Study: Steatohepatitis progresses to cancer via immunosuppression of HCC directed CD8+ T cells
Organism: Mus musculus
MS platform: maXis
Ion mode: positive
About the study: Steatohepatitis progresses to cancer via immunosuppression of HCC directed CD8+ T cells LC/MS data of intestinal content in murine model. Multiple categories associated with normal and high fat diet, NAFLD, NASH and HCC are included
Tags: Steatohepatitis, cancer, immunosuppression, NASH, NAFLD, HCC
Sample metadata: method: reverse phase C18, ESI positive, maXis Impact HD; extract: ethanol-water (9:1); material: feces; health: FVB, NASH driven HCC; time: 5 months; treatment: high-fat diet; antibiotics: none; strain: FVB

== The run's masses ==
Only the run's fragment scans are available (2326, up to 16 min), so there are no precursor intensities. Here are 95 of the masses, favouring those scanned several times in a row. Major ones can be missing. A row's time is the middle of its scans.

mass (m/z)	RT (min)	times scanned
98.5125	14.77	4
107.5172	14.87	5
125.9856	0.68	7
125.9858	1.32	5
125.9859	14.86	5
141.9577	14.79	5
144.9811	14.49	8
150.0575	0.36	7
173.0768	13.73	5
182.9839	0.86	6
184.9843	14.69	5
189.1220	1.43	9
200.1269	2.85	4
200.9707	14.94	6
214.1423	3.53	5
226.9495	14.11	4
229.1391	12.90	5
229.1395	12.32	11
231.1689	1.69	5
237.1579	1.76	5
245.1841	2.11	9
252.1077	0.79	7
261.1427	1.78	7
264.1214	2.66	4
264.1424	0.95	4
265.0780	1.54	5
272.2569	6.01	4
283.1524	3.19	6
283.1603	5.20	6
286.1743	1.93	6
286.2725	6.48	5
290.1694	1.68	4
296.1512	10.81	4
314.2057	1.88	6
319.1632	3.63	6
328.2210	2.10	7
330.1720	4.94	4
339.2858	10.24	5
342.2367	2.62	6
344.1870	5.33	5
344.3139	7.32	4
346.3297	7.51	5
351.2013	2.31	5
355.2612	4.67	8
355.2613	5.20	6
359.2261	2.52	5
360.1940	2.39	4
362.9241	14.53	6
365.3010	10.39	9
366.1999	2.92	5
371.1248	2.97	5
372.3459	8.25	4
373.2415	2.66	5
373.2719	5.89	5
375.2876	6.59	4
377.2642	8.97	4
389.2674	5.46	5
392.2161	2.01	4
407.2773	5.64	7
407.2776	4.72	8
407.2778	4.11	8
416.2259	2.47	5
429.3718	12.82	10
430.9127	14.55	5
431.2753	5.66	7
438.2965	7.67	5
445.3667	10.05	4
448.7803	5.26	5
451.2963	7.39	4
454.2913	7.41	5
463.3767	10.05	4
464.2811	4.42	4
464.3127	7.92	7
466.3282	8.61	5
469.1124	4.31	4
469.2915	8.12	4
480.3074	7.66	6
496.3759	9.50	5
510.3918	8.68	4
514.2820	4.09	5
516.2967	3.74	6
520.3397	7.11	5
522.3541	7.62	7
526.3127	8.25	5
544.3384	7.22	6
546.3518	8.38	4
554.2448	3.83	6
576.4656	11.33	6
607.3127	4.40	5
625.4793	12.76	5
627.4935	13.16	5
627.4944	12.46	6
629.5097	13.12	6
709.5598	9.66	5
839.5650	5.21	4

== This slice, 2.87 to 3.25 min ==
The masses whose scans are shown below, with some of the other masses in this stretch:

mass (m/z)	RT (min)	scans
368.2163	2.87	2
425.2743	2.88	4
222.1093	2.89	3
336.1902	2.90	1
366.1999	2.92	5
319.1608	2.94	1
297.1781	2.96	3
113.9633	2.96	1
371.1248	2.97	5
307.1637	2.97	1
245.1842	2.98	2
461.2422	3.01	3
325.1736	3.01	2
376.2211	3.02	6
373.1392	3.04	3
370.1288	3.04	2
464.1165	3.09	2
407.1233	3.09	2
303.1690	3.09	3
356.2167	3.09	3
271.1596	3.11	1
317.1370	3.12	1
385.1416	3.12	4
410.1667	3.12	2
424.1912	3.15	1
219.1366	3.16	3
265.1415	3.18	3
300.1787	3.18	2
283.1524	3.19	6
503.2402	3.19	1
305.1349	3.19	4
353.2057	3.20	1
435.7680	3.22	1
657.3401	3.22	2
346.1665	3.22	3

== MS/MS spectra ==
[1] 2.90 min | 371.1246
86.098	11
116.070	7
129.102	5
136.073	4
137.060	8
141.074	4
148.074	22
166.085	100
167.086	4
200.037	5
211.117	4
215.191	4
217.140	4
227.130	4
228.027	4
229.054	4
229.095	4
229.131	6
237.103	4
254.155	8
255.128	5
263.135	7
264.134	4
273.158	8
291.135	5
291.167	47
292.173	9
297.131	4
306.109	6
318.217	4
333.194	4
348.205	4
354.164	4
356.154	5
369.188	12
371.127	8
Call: Mass differences fit SO3 to 291.167. Fragments with one fitting formula: 116.070 C5H10NO2+. No confident formula. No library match.

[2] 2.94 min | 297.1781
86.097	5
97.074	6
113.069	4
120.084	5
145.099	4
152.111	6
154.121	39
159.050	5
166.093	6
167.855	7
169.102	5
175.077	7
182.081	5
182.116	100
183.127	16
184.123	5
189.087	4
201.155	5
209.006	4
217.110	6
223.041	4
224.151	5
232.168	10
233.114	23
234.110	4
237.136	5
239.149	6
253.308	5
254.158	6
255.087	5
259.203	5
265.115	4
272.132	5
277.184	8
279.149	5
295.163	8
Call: Tentative composition C15H25N2O4+. A better scan would help confirm this.

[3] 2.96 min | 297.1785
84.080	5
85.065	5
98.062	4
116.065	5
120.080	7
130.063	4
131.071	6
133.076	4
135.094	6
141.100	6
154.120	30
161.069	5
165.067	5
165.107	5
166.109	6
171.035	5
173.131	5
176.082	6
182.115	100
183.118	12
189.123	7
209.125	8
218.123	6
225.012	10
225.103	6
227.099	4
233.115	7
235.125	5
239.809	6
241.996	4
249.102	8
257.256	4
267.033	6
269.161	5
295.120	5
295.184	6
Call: Likely formula C15H24N2O4 ([M+H]+, ion C15H25N2O4+). A better scan would help confirm this.

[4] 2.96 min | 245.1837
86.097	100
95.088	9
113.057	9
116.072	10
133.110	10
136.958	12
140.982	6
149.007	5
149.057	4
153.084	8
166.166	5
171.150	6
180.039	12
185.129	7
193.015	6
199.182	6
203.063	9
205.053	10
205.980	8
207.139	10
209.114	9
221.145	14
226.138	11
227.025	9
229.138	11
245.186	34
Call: Likely formula C12H24N2O3 ([M+H]+, ion C12H25N2O3+). A better scan would help confirm this.
Structure candidates for C12H24N2O3 [M+H]+, most likely first: Leucylleucine, CC(C)CC(N)C(=O)NC(CC(C)C)C(=O)O 0.17; H-Leu-Ile-OH, CCC(C)C(NC(=O)C(N)CC(C)C)C(=O)O 0.11; H-Ile-Leu-OH, CCC(C)C(N)C(=O)NC(CC(C)C)C(=O)O 0.04; not listed 0.68

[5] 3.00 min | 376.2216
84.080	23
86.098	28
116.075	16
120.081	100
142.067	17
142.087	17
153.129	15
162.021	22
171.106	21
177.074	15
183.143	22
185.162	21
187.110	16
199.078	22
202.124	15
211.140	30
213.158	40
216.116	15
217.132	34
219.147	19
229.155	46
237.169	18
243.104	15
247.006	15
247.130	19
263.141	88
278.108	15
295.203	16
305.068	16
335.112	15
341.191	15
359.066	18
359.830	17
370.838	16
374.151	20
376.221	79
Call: Likely formula C20H29N3O4 ([M+H]+, ion C20H30N3O4+). A better scan would help confirm this.
Structure candidates for C20H29N3O4 [M+H]+, most likely first: Leu-Pro-Phe, CC(C)CC(N)C(=O)N1CCCC1C(=O)NC(Cc1ccccc1)C(=O)O 0.11; Phe-Pro-Ile, CCC(C)C(NC(=O)C1CCCN1C(=O)C(N)Cc1ccccc1)C(=O)O 0.10; Ile-Pro-Phe, CCC(C)C(N)C(=O)N1CCCC1C(=O)NC(Cc1ccccc1)C(=O)O 0.07; Ile-Phe-Pro, CCC(C)C(N)C(=O)NC(Cc1ccccc1)C(=O)N1CCCC1C(=O)O 0.04; CC(C)CC(N)C(=O)N1CCC(C(=O)NC(C(=O)O)c2ccccc2)CC1 0.04; not listed 0.64

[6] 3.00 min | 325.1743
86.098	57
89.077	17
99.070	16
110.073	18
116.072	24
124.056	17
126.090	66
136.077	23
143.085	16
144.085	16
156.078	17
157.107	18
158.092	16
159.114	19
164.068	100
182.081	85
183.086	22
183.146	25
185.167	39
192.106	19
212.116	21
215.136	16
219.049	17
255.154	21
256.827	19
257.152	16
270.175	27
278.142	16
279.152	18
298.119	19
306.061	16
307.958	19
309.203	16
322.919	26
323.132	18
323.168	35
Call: Tentative composition C16H25N2O5+. Another ion of the same compound would help confirm this.

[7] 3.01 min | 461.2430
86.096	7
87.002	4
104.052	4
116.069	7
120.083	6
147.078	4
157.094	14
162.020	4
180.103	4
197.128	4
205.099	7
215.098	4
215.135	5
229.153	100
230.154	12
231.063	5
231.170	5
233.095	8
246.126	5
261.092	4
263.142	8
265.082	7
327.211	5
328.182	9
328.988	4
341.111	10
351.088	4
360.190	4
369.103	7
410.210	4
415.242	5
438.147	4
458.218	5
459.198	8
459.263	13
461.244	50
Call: Likely formula C20H36N4O6S ([M+H]+, ion C20H37N4O6S+). A better scan would help confirm this.
Structure candidates for C20H36N4O6S [M+H]+, most likely first: CCC(C)C(NC(=O)C1CCCN1C(=O)C(CCSC)NC(=O)C(N)C(C)O)C(=O)O (in silico) 0.11; CSCCC(NC(=O)C(N)C(C)O)C(=O)N1CCCC1C(=O)NC(CC(C)C)C(=O)O (in silico) 0.05; not listed 0.84

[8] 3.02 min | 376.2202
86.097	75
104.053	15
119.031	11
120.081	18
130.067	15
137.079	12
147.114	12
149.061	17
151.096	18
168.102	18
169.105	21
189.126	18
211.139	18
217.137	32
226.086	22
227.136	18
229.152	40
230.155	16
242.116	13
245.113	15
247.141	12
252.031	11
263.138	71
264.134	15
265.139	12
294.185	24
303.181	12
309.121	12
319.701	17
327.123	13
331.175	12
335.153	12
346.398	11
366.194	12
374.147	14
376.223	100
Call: Likely formula C20H29N3O4 ([M+H]+, ion C20H30N3O4+). A better scan would help confirm this.
Structure candidates for C20H29N3O4 [M+H]+, most likely first: Leu-Pro-Phe, CC(C)CC(N)C(=O)N1CCCC1C(=O)NC(Cc1ccccc1)C(=O)O 0.11; Phe-Pro-Ile, CCC(C)C(NC(=O)C1CCCN1C(=O)C(N)Cc1ccccc1)C(=O)O 0.10; Ile-Pro-Phe, CCC(C)C(N)C(=O)N1CCCC1C(=O)NC(Cc1ccccc1)C(=O)O 0.07; Ile-Phe-Pro, CCC(C)C(N)C(=O)NC(Cc1ccccc1)C(=O)N1CCCC1C(=O)O 0.04; CC(C)CC(N)C(=O)N1CCC(C(=O)NC(C(=O)O)c2ccccc2)CC1 0.04; not listed 0.64

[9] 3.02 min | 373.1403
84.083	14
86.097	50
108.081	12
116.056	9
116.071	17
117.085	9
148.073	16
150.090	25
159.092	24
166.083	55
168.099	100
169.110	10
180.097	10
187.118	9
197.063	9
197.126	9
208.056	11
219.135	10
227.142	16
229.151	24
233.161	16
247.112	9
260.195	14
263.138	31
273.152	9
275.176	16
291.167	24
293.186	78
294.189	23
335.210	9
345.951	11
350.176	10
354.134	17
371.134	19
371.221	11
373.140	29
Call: Fragments with one fitting formula: 116.071 C5H10NO2+, 108.081 C7H10N+, 86.097 C5H12N+. Often a marker: 86.097 (leucine or isoleucine immonium); isomers are possible. No confident formula. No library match.

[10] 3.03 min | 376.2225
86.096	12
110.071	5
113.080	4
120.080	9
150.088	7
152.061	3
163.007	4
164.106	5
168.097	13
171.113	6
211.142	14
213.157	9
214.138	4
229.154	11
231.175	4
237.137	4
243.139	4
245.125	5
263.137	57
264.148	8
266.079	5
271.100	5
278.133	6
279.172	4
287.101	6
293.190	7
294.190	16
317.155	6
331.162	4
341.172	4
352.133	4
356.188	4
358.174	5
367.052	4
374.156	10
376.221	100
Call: Likely formula C20H29N3O4 ([M+H]+, ion C20H30N3O4+). A better scan would help confirm this.
Structure candidates for C20H29N3O4 [M+H]+, most likely first: Leu-Pro-Phe, CC(C)CC(N)C(=O)N1CCCC1C(=O)NC(Cc1ccccc1)C(=O)O 0.11; Phe-Pro-Ile, CCC(C)C(NC(=O)C1CCCN1C(=O)C(N)Cc1ccccc1)C(=O)O 0.10; Ile-Pro-Phe, CCC(C)C(N)C(=O)N1CCCC1C(=O)NC(Cc1ccccc1)C(=O)O 0.07; Ile-Phe-Pro, CCC(C)C(N)C(=O)NC(Cc1ccccc1)C(=O)N1CCCC1C(=O)O 0.04; CC(C)CC(N)C(=O)N1CCC(C(=O)NC(C(=O)O)c2ccccc2)CC1 0.04; not listed 0.64

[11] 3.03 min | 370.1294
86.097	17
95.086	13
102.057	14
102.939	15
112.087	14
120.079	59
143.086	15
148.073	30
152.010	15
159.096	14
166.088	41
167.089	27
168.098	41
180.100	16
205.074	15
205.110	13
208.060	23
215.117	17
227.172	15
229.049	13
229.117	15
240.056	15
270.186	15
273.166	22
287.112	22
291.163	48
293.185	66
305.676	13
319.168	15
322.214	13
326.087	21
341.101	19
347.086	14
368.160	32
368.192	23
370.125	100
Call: Fragments with one fitting formula: 95.086 C7H11+, 86.097 C5H12N+. Often a marker: 86.097 (leucine or isoleucine immonium); isomers are possible. No confident formula. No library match.

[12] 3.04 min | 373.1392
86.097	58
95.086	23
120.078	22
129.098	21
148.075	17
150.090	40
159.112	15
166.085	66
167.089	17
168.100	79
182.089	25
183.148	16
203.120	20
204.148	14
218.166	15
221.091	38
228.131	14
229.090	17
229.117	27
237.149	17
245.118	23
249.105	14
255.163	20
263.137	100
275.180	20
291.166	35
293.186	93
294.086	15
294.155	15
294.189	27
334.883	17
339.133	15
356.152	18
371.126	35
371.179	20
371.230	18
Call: Fragments with one fitting formula: 95.086 C7H11+, 86.097 C5H12N+. Often a marker: 86.097 (leucine or isoleucine immonium); isomers are possible. No confident formula. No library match.

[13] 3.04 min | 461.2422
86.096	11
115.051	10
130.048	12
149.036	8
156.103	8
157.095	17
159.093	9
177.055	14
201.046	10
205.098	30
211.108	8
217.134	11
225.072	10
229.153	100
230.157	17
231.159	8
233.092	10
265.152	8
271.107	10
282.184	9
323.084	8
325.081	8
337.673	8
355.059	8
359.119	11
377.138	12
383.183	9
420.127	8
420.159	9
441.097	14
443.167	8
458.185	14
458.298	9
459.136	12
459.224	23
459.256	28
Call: Likely formula C20H36N4O6S ([M+H]+, ion C20H37N4O6S+). Likely class: Carboxylic acids and derivatives. A better scan would help confirm this.

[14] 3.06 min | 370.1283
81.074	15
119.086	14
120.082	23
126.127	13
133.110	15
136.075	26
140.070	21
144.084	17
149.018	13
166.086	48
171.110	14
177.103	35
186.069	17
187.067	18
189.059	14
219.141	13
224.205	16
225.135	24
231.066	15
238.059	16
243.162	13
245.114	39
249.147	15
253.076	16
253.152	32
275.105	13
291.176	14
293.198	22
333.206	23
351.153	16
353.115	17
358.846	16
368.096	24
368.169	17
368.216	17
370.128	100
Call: Tentative composition C20H20NO6+. The call may need more than this one scan. Some main peaks are unassigned, so the spectrum may be mixed.

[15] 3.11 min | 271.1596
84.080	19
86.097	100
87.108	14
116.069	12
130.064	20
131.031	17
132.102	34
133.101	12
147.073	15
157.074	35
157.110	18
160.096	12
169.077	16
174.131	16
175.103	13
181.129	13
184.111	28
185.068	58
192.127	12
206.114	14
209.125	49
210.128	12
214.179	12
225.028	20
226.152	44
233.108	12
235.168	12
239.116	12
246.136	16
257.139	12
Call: Fragments with one fitting formula: 133.101 C10H13+, 116.069 C5H10NO2+, 86.097 C5H12N+, 84.080 C5H10N+. Often a marker: 86.097 (leucine or isoleucine immonium), 84.080 (lysine or pipecolate immonium); isomers are possible. No confident formula. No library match.

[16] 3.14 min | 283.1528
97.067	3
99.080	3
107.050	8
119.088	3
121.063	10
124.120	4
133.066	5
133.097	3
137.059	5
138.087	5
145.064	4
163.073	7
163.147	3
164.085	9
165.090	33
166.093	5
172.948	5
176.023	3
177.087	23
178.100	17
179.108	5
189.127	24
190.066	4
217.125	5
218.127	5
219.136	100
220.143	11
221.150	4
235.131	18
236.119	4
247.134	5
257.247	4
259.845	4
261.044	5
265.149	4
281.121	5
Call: Fragments: 219.136 C14H19O2+, 165.090 C10H13O2+. Likely formula C15H22O5 ([M+H]+, ion C15H23O5+).

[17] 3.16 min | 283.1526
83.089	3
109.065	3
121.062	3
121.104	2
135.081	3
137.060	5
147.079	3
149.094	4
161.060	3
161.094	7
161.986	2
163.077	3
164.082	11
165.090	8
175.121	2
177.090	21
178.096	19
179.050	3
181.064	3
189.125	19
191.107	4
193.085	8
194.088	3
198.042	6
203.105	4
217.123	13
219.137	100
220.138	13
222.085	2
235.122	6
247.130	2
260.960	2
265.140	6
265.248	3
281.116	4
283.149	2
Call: Likely formula C15H22O5 ([M+H]+, ion C15H23O5+).

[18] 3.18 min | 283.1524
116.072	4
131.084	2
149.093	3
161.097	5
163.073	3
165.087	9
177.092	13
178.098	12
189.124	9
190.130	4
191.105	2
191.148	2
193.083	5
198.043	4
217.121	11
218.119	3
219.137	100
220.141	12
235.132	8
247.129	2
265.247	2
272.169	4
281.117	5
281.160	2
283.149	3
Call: Likely formula C15H22O5 ([M+H]+, ion C15H23O5+).

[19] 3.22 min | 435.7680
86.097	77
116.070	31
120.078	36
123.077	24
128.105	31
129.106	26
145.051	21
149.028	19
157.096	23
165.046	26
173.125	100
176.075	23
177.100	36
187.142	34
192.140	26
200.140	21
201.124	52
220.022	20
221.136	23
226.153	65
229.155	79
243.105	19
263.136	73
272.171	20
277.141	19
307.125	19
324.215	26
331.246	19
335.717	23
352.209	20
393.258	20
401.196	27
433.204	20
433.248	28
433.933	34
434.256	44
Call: Fragments with one fitting formula: 116.070 C5H10NO2+, 86.097 C5H12N+. Often a marker: 86.097 (leucine or isoleucine immonium); isomers are possible. No confident formula. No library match.

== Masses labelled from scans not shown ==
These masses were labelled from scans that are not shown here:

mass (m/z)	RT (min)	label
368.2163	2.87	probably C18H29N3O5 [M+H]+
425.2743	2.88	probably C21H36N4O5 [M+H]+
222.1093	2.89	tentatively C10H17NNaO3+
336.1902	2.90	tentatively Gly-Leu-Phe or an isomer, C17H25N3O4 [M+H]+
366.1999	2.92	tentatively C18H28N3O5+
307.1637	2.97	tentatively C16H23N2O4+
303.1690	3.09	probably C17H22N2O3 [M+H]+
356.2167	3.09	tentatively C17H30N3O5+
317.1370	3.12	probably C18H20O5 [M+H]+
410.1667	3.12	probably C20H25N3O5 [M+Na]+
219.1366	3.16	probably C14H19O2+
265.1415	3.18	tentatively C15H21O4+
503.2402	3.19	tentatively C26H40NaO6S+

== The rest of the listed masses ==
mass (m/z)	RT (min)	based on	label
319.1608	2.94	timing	probably [M+Na]+ of the molecule that gives 297.1781 (C15H24N2O4)
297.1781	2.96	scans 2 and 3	probably C15H24N2O4 [M+H]+
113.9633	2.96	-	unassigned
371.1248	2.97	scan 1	unassigned
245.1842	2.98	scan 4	probably C12H24N2O3 [M+H]+
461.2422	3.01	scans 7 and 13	probably C20H36N4O6S [M+H]+
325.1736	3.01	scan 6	tentatively C16H25N2O5+
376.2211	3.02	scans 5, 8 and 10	probably C20H29N3O4 [M+H]+
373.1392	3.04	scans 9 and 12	unassigned
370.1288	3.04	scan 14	tentatively C20H20NO6+ (the spectrum may be mixed)
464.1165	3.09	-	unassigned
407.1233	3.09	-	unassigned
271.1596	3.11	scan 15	unassigned
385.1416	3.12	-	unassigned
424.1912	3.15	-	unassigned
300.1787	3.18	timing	probably [M+NH4]+ of the molecule that gives 283.1524 (C15H22O5)
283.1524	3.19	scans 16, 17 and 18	probably C15H22O5 [M+H]+
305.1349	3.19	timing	probably [M+Na]+ of the molecule that gives 283.1524 (C15H22O5)
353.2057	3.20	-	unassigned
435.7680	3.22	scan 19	unassigned
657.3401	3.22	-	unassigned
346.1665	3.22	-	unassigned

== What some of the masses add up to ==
- At 2.96 min, 2 masses probably come from one molecule, C15H24N2O4: 297.1781 [M+H]+ and 319.1608 [M+Na]+.
- At 3.19 min, 3 masses probably come from one molecule, C15H22O5: 283.1524 [M+H]+, 305.1349 [M+Na]+ and 300.1787 [M+NH4]+.